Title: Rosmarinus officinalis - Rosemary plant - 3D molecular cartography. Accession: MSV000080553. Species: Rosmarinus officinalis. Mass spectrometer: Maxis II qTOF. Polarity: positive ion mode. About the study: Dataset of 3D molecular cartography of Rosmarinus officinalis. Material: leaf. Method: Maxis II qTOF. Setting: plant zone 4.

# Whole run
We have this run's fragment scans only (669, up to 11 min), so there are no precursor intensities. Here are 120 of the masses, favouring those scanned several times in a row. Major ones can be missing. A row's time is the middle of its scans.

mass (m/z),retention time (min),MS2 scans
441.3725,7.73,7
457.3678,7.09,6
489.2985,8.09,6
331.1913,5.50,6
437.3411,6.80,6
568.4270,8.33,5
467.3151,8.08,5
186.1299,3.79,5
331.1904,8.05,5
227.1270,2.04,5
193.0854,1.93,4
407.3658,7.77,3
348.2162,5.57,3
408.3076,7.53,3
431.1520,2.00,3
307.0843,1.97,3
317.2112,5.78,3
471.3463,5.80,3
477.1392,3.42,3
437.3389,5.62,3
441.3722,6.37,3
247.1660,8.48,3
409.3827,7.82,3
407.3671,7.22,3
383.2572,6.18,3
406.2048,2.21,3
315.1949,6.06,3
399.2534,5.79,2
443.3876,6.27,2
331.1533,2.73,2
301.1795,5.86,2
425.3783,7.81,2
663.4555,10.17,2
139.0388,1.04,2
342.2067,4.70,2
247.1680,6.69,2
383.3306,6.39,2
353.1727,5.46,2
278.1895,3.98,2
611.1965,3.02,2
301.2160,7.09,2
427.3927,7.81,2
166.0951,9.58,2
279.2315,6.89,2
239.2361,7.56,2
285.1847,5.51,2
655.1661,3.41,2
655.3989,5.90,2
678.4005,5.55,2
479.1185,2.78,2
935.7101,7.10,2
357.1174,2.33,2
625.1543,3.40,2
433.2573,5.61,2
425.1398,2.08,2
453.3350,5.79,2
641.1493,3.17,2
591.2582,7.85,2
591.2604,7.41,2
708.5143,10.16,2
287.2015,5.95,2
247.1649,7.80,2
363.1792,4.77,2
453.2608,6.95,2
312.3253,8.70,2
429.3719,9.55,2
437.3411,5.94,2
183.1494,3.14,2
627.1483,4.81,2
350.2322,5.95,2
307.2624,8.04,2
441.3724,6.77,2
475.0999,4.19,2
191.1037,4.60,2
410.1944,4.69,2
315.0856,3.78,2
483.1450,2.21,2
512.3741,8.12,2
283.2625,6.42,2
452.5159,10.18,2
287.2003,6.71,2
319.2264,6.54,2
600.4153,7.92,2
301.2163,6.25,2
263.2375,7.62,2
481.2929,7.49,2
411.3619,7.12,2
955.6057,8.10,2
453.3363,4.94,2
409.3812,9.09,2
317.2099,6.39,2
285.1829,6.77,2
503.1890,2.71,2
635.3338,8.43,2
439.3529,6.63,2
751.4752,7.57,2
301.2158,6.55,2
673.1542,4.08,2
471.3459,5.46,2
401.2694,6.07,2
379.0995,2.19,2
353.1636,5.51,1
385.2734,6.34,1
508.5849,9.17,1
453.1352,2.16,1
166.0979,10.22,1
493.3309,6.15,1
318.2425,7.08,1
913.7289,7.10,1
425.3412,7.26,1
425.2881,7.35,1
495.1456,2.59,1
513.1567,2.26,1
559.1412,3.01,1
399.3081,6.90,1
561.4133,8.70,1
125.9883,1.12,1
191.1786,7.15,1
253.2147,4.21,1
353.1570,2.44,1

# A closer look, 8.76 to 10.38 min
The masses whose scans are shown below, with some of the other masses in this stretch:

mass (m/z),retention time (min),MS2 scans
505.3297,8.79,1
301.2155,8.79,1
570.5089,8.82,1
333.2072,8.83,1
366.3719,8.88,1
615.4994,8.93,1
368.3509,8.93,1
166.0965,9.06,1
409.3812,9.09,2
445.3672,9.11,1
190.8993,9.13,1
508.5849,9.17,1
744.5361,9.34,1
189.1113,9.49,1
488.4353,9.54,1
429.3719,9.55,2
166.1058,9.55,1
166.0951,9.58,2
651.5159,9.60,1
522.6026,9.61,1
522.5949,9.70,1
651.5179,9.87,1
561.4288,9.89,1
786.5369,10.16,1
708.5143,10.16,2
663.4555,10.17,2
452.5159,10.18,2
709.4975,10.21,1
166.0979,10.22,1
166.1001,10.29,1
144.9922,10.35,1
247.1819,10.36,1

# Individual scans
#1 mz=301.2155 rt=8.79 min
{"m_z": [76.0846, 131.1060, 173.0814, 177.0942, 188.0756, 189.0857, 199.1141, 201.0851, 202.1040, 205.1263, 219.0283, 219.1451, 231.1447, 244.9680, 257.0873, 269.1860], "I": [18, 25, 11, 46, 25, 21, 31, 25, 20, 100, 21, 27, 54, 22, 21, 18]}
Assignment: Best ion formula, uncertain: C18H30NaO2+. This scan alone may not settle the call. Much of the strong signal is not assigned to this ion.

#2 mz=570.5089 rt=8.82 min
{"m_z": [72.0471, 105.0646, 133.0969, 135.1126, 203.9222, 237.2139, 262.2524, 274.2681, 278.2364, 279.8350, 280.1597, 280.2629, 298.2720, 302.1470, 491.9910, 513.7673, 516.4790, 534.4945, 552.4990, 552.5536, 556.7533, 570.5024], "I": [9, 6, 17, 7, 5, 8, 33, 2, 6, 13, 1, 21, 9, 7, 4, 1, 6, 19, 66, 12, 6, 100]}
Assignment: Mass differences fit H2O to 552.4990. Low-mass fragments fit 105.0646 C3H9N2O2+.

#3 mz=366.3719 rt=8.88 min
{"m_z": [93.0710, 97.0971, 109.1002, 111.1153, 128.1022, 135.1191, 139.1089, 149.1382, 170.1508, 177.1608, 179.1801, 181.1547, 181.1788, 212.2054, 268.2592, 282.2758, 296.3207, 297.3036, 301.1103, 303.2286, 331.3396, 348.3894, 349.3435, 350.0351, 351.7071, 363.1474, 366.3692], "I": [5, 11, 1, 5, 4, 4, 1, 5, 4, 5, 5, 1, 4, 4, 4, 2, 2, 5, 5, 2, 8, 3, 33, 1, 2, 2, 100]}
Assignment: Probably FA 24:1 amide, C24H47NO, as [M+H]+.

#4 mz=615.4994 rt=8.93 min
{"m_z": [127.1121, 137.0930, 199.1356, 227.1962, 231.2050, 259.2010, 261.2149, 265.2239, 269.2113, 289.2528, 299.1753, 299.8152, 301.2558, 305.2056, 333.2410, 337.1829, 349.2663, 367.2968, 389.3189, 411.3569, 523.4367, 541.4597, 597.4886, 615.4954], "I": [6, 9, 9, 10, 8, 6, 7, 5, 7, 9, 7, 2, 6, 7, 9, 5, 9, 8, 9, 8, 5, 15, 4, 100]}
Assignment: Best ion formula, uncertain: C39H67O5+. This scan alone may not settle the call.

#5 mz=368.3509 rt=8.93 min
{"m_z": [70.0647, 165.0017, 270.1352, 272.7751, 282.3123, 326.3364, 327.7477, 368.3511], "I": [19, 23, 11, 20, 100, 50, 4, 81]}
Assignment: The ion is C23H46NO2+. This scan alone may not settle the call.

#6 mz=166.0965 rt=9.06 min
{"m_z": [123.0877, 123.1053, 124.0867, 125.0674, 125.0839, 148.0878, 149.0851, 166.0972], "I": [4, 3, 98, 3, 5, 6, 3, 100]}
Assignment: Ion C8H12N3O+, likely [M+H]+ of C8H11N3O; structure open.
Ranked candidates for C8H11N3O [M+H]+:
- CC(=O)Nc1ccc(C)c(N)n1 (in silico) (8%)
- CC(=O)Nc1cc(C)cc(N)n1 (in silico) (4%)
- CC(=O)Nc1nc(N)ccc1C (in silico) (3%)
- other (85%)

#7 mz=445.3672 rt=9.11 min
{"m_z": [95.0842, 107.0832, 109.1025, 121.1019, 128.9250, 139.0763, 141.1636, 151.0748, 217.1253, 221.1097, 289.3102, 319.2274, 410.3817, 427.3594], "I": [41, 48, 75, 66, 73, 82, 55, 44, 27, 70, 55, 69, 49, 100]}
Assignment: Best ion formula, uncertain: C29H49O3+.

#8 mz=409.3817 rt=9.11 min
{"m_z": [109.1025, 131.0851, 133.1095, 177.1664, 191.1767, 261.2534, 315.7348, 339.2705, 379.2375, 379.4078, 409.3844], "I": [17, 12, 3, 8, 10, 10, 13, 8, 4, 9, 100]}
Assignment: Best ion formula, uncertain: C30H49+.

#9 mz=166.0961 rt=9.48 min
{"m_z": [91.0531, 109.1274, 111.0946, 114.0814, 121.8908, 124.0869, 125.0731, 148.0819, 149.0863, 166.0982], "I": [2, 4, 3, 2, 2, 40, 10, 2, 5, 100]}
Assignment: Candidate ion formulas, none certain: C8H12N3O+ 0.41.

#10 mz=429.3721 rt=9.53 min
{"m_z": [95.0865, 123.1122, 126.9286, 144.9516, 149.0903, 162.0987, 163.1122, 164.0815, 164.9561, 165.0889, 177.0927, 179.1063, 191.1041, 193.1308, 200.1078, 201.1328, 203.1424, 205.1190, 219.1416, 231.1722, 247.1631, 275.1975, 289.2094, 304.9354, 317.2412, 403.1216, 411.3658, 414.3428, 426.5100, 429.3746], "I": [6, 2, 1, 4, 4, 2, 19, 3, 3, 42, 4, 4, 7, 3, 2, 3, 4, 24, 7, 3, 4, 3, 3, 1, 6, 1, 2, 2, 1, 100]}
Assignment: The ion is C29H49O2+.

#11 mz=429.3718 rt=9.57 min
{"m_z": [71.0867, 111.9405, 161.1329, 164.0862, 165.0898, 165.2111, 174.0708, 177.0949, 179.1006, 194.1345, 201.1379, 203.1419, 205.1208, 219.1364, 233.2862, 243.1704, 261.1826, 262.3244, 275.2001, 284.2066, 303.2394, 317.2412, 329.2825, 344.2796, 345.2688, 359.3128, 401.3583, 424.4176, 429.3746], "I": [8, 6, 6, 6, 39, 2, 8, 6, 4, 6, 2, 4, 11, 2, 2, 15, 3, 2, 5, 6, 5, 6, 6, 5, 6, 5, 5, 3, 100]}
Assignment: The ion is C29H49O2+.

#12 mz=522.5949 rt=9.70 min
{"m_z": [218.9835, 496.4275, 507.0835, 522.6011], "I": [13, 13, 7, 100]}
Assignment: Best ion formula, uncertain: C36H76N+.

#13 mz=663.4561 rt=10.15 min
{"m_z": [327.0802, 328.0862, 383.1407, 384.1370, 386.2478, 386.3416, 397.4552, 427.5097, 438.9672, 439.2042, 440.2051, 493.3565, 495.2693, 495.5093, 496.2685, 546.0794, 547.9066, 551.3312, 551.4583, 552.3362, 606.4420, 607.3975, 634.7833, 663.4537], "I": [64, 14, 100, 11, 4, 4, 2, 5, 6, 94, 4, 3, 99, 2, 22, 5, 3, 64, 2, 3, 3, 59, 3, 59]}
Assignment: [M+H]+ of C42H63O4P, probably Tris(2,4-di-tert-butylphenyl)phosphate, CC(C)(C)c1ccc(OP(=O)(Oc2ccc(C(C)(C)C)cc2C(C)(C)C)Oc2ccc(C(C)(C)C)cc2C(C)(C)C)c(C(C)(C)C)c1.

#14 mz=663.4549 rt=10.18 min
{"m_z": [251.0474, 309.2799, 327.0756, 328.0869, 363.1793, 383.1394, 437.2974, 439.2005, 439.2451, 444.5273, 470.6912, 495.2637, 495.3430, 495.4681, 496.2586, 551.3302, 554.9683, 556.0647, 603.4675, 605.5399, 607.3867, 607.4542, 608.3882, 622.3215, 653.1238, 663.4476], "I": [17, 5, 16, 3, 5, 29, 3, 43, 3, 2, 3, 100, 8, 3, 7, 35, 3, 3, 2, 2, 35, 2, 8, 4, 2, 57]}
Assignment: Tentatively Tris(2,4-di-tert-butylphenyl)phosphate, CC(C)(C)c1ccc(OP(=O)(Oc2ccc(C(C)(C)C)cc2C(C)(C)C)Oc2ccc(C(C)(C)C)cc2C(C)(C)C)c(C(C)(C)C)c1 (C42H63O4P, [M+H]+). Likely class: Organic phosphoric acids and derivatives.
Ranked candidates for C42H63O4P [M+H]+:
- Tris(2,4-di-tert-butylphenyl)phosphate, CC(C)(C)c1ccc(OP(=O)(Oc2ccc(C(C)(C)C)cc2C(C)(C)C)Oc2ccc(C(C)(C)C)cc2C(C)(C)C)c(C(C)(C)C)c1 (65%)
- other (35%)

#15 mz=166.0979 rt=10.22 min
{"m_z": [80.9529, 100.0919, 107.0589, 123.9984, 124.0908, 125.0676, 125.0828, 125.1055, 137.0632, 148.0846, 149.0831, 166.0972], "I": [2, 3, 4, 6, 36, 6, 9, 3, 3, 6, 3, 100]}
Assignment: Best ion formula, uncertain: C8H12N3O+. This scan alone may not settle the call.

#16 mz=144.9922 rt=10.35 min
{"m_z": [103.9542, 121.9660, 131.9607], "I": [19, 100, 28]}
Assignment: Likely inorganic or metal-containing ion.

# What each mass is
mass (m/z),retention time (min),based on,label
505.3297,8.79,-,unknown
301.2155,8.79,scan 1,tentatively C18H30NaO2+ (the spectrum may be mixed)
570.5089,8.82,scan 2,unknown
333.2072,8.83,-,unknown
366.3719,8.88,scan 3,"likely FA 24:1 amide, C24H47NO [M+H]+"
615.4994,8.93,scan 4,tentatively C39H67O5+
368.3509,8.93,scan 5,probably C23H46NO2+
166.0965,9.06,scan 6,probably C8H11N3O [M+H]+
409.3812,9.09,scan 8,tentatively C30H49+
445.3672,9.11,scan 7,tentatively C29H49O3+
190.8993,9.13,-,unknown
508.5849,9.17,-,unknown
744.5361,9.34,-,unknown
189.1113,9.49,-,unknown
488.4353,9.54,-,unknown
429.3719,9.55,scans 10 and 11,probably C29H49O2+
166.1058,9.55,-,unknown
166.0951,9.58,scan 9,unknown
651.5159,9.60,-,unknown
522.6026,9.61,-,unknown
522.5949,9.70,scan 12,tentatively C36H76N+
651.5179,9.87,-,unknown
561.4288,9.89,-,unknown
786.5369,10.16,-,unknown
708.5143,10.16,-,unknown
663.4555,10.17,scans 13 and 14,"likely Tris(2,4-di-tert-butylphenyl)phosphate, C42H63O4P [M+H]+, usually a lab contaminant"
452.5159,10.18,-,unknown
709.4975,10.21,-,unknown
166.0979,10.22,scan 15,tentatively C8H12N3O+
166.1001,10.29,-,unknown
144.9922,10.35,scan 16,probably an inorganic or metal-containing ion
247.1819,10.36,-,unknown